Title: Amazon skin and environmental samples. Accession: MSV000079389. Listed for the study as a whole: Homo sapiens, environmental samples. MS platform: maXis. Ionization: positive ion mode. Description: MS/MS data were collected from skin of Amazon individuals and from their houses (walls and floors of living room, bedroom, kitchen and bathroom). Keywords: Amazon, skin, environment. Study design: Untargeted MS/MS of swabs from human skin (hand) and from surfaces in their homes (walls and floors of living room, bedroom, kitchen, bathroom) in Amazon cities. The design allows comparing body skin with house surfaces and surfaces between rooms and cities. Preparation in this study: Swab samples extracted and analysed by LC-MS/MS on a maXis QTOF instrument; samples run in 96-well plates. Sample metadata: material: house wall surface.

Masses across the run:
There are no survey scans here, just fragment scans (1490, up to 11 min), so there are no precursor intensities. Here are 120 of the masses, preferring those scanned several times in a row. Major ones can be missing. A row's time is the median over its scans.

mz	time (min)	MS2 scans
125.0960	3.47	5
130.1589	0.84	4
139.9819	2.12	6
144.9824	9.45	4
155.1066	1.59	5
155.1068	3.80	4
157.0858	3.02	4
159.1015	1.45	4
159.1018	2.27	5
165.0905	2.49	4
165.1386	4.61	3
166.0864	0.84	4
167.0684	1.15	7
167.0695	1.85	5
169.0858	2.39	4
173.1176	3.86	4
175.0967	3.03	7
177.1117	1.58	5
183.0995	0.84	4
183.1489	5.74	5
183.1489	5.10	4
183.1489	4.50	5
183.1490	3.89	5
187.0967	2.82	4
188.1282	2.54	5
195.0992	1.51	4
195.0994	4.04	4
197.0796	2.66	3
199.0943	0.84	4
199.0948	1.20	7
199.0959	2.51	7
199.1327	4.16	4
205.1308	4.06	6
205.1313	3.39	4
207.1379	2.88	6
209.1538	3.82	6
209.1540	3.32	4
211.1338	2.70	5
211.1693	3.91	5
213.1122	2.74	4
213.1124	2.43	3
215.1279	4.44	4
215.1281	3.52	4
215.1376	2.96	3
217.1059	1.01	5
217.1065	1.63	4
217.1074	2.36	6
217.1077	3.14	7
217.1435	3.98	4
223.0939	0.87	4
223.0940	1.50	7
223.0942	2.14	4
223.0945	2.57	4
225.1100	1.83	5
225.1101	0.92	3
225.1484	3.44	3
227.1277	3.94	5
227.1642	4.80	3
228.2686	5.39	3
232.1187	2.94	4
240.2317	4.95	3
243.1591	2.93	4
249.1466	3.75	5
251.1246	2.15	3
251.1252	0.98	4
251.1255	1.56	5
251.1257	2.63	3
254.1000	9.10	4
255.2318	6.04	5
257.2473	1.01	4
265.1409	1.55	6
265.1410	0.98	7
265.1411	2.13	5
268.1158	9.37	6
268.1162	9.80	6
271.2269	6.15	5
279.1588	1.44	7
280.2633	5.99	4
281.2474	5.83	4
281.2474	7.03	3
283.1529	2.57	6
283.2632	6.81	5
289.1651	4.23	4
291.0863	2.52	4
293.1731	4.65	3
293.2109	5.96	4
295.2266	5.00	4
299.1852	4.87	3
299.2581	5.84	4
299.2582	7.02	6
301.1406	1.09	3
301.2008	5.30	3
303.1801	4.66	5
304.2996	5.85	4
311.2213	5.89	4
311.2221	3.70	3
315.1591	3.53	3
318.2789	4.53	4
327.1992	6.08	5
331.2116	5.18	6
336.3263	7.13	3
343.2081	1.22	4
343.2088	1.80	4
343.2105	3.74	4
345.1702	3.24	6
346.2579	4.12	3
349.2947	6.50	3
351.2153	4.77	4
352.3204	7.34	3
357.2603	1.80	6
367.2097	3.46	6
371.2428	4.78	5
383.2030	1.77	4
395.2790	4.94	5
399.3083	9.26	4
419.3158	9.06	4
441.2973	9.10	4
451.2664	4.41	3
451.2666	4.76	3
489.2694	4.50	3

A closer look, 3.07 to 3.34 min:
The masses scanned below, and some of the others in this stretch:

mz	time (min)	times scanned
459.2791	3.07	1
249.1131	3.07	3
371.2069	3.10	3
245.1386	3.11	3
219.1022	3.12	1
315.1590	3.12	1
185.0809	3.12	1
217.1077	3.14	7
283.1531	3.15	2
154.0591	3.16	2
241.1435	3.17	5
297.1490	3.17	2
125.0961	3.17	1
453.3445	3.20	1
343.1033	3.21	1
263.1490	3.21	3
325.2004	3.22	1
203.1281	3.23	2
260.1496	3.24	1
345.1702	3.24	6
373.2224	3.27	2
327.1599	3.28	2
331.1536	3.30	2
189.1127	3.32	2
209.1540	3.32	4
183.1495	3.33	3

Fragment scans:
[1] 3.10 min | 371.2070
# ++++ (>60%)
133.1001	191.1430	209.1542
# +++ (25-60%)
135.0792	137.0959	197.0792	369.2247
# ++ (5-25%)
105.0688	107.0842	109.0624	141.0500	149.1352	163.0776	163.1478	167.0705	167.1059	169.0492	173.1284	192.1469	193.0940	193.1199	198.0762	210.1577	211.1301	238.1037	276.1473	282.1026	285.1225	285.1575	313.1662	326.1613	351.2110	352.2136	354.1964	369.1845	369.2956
Composition C19H31O7+; not identified further. Estimated probability 0.94.
Peaks:
- m/z 313.1662 C16H25O6+ (loss of C3H6O)
- m/z 209.1542 C13H21O2+
- m/z 191.1430 C13H19O+
- m/z 169.0492 C8H9O4+
- m/z 167.1059 C10H15O2+
- m/z 167.0705 C9H11O3+
- m/z 163.1478 C12H19+
- m/z 137.0959 C9H13O+
- m/z 133.1001 C10H13+

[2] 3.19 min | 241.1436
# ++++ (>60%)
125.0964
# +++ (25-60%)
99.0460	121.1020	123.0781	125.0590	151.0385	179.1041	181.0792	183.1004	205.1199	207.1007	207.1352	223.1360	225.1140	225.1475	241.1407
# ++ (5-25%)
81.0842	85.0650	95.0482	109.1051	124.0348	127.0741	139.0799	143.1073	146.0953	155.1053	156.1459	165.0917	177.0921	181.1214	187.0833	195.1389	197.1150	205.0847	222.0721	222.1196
Composition C13H21O4+; not identified further.

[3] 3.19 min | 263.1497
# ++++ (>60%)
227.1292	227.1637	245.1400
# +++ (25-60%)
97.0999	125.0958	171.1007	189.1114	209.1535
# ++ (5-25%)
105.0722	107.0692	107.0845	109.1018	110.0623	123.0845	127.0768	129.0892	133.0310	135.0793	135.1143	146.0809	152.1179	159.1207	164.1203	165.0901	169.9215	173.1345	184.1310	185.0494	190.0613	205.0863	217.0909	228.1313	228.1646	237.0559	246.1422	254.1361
Tentatively the lipid MG 9:1;O2 (C12H22O6, [M+H]+). Estimated probability 0.68.
Peaks:
- m/z 245.1400 C12H21O5+ (loss of H2O)
- m/z 227.1292 C12H19O4+ (loss of 2 H2O)
- m/z 189.1114 C9H17O4+ (loss of C3H6O2)
- m/z 171.1007 C9H15O3+ (loss of C3H8O3)
- m/z 165.0901 C10H13O2+
- m/z 125.0958 C8H13O+
- m/z 109.1018 C8H13+
- m/z 107.0845 C8H11+
- m/z 107.0692 C4H11O3+

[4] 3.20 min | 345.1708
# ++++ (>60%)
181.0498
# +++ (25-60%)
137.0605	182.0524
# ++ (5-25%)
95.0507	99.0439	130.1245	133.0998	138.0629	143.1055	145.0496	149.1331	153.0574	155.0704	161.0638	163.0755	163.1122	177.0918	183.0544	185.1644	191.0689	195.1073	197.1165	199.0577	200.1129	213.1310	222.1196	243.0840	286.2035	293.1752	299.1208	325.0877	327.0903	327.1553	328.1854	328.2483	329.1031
Likely formula C20H24O5 ([M+H]+, ion C20H25O5+). Estimated probability 0.74.
Peaks:
- m/z 197.1165 C11H17O3+
- m/z 181.0498 C9H9O4+
- m/z 177.0918 C11H13O2+
- m/z 163.1122 C11H15O+
- m/z 163.0755 C10H11O2+
- m/z 155.0704 C8H11O3+
- m/z 149.1331 C11H17+
- m/z 145.0496 C6H9O4+
- m/z 137.0605 C8H9O2+
- m/z 99.0439 C5H7O2+

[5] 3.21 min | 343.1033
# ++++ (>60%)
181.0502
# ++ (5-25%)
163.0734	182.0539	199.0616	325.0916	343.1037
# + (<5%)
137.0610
Composition C15H19O9+; not identified further. A better scan would help confirm this. Estimated probability 0.94.
Peaks:
- m/z 343.1037 C15H19O9+ precursor
- m/z 325.0916 C15H17O8+ (loss of H2O)
- m/z 181.0502 C9H9O4+

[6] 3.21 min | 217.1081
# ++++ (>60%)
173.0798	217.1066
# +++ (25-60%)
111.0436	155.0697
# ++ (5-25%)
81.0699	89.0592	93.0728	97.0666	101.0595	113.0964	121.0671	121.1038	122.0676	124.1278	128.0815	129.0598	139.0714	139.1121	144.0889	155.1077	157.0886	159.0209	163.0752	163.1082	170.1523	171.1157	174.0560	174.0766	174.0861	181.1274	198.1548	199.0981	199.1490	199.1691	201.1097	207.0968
Best ion formula, uncertain: C10H17O5+.

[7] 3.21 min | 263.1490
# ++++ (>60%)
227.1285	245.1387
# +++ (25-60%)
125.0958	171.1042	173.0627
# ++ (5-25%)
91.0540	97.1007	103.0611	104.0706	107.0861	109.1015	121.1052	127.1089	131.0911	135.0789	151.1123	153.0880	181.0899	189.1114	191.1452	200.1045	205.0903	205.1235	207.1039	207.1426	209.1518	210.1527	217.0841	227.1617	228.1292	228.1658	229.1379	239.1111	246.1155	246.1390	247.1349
Probably MG 9:1;O2, C12H22O6, as [M+H]+. Estimated probability 0.80.
Peaks:
- m/z 245.1387 C12H21O5+ (loss of H2O)
- m/z 227.1285 C12H19O4+ (loss of 2 H2O)
- m/z 189.1114 C9H17O4+ (loss of C3H6O2)
- m/z 151.1123 C10H15O+
- m/z 125.0958 C8H13O+
- m/z 109.1015 C8H13+
- m/z 107.0861 C8H11+
- m/z 97.1007 C7H13+
- m/z 91.0540 C7H7+

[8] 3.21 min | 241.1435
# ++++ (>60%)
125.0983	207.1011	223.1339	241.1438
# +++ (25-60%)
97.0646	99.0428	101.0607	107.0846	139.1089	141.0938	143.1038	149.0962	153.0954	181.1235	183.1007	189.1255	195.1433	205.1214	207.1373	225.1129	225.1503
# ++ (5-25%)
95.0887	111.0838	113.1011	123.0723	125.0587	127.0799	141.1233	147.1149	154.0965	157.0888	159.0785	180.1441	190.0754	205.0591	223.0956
Best ion formula, uncertain: C13H21O4+.

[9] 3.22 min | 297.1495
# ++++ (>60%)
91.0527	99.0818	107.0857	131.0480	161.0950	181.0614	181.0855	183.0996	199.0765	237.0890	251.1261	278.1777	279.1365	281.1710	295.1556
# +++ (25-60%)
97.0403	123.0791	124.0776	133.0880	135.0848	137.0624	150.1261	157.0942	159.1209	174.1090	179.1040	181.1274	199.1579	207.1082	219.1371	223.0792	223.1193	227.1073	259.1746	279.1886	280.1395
Composition C19H21O3+; not identified further. A better scan would help confirm this. Much of the strong signal is not assigned to this ion.

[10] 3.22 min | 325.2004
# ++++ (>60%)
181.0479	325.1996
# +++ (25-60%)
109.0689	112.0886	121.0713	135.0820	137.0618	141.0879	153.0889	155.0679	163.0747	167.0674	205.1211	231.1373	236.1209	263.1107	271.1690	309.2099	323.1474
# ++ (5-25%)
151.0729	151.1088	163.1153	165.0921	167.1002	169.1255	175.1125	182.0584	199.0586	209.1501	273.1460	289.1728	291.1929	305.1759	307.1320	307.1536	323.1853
Best ion formula, uncertain: C18H29O5+. A better scan would help confirm this.

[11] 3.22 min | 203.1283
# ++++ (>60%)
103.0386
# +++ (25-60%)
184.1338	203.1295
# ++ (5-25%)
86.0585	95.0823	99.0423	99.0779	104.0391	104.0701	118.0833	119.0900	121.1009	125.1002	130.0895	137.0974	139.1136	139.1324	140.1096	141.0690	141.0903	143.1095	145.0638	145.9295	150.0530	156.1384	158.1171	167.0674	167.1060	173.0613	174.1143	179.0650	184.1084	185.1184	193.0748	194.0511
Composition C10H19O4+; not identified further.

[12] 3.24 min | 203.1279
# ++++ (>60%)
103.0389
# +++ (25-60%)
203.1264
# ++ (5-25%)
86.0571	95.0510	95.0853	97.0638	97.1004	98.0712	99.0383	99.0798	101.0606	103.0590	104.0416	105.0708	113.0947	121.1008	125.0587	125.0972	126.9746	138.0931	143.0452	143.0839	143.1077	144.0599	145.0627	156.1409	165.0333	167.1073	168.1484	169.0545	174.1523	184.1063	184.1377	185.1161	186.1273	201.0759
Composition C10H19O4+; not identified further. Estimated probability 0.94.
Peaks:
- m/z 203.1264 C10H19O4+ precursor
- m/z 185.1161 C10H17O3+ (loss of H2O)
- m/z 167.1073 C10H15O2+ (loss of 2 H2O)
- m/z 143.1077 C8H15O2+ (loss of C2H4O2)
- m/z 125.0587 C7H9O2+
- m/z 121.1008 C9H13+
- m/z 105.0708 C8H9+
- m/z 103.0389 C4H7O3+
- m/z 101.0606 C5H9O2+
- m/z 99.0798 C6H11O+
- m/z 97.1004 C7H13+
- m/z 97.0638 C6H9O+
- m/z 95.0853 C7H11+

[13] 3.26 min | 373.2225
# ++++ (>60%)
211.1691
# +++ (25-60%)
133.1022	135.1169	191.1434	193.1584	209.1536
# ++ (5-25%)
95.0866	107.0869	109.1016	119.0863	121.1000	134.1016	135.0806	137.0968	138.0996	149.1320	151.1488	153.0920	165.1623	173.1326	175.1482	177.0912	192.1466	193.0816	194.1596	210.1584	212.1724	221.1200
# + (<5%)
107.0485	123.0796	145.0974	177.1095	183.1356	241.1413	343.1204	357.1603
Likely formula C19H32O7 ([M+H]+, ion C19H33O7+). Estimated probability 0.97.
Peaks:
- m/z 211.1691 C13H23O2+
- m/z 209.1536 C13H21O2+
- m/z 193.1584 C13H21O+
- m/z 191.1434 C13H19O+
- m/z 177.0912 C11H13O2+
- m/z 175.1482 C13H19+
- m/z 173.1326 C13H17+
- m/z 153.0920 C9H13O2+
- m/z 151.1488 C11H19+
- m/z 149.1320 C11H17+
- m/z 137.0968 C9H13O+
- m/z 135.1169 C10H15+
- m/z 135.0806 C9H11O+
- m/z 133.1022 C10H13+
- m/z 123.0796 C8H11O+
- m/z 119.0863 C9H11+
- m/z 109.1016 C8H13+
- m/z 107.0485 C7H7O+
- m/z 95.0866 C7H11+

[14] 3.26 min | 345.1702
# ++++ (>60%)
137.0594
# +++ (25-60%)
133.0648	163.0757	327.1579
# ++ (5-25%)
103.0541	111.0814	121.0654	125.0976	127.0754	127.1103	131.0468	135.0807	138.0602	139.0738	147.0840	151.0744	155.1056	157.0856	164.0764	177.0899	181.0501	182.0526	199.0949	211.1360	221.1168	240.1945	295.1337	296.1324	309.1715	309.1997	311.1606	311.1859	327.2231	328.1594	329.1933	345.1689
Composition C20H25O5+; not identified further. Estimated probability 1.00.
Peaks:
- m/z 345.1689 C20H25O5+ precursor
- m/z 327.1579 C20H23O4+ (loss of H2O)
- m/z 295.1337 C19H19O3+
- m/z 221.1168 C13H17O3+
- m/z 181.0501 C9H9O4+
- m/z 177.0899 C11H13O2+
- m/z 163.0757 C10H11O2+
- m/z 157.0856 C8H13O3+
- m/z 151.0744 C9H11O2+
- m/z 137.0594 C8H9O2+
- m/z 135.0807 C9H11O+
- m/z 133.0648 C9H9O+
- m/z 127.0754 C7H11O2+
- m/z 121.0654 C8H9O+
- m/z 111.0814 C7H11O+
- m/z 103.0541 C8H7+

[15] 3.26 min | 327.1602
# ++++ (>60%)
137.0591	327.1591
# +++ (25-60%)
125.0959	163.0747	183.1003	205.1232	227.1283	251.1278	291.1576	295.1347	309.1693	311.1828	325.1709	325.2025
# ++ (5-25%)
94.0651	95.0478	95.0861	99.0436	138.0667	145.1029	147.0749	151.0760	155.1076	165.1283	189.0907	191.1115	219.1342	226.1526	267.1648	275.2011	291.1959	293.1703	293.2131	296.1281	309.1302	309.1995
Likely formula C20H22O4 ([M+H]+, ion C20H23O4+).

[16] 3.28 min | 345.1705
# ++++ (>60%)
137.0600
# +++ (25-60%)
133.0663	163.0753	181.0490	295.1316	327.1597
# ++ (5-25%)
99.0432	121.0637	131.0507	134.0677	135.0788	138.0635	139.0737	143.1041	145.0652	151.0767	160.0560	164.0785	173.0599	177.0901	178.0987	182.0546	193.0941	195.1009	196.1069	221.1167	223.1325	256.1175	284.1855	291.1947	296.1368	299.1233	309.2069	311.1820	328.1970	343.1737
Tentatively Secoisolariciresinol, COc1cc(CC(CO)C(CO)Cc2ccc(O)c(OC)c2)ccc1O (C20H26O6, [M+H-H2O]+). Estimated probability 0.57.
Peaks:
- m/z 327.1597 C20H23O4+ (loss of H2O)
- m/z 295.1316 C19H19O3+
- m/z 223.1325 C13H19O3+
- m/z 221.1167 C13H17O3+
- m/z 195.1009 C11H15O3+
- m/z 181.0490 C9H9O4+
- m/z 177.0901 C11H13O2+
- m/z 173.0599 C11H9O2+
- m/z 163.0753 C10H11O2+
- m/z 145.0652 C10H9O+
- m/z 137.0600 C8H9O2+
- m/z 99.0432 C5H7O2+
Structure candidates, most likely first:
- Secoisolariciresinol, COc1cc(CC(CO)C(CO)Cc2ccc(O)c(OC)c2)ccc1O as [M+H-H2O]+ (57%)
- 3,4-Divanillyltetrahydrofuran, COc1cc(CC2COCC2Cc2ccc(O)c(OC)c2)ccc1O as [M+H]+ (20%)
- not listed (23%)

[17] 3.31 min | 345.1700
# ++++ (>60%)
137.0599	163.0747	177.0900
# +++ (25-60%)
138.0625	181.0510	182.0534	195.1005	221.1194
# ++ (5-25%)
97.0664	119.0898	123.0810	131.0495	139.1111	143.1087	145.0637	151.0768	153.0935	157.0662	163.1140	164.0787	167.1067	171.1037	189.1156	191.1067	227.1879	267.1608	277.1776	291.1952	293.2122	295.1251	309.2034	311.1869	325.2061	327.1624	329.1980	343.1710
Composition C20H25O5+; not identified further. A better scan would help confirm this.

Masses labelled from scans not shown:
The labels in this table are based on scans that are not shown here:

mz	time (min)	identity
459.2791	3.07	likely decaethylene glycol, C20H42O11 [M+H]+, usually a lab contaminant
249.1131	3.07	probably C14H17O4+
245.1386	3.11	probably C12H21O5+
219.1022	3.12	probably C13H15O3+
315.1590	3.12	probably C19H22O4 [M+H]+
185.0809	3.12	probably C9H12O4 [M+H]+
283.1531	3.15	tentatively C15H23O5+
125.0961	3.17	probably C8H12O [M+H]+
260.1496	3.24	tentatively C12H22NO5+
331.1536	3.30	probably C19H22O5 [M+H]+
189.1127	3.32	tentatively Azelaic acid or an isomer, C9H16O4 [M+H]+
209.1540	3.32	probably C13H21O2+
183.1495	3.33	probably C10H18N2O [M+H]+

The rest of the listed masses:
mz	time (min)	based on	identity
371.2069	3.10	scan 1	C19H31O7+
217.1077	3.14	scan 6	tentatively C10H17O5+
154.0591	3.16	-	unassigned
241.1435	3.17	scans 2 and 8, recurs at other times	probably C13H21O4+ (perhaps background, or a peak's tail)
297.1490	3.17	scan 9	probably C19H21O3+ (the spectrum may be mixed)
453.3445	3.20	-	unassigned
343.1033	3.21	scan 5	probably C15H19O9+
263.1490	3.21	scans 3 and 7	likely MG 9:1;O2, C12H22O6 [M+H]+
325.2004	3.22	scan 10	tentatively C18H29O5+
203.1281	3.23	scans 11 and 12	probably C10H19O4+
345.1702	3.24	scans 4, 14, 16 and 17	tentatively Secoisolariciresinol, C20H26O6 [M+H-H2O]+
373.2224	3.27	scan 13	probably C19H32O7 [M+H]+
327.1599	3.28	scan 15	probably C20H22O4 [M+H]+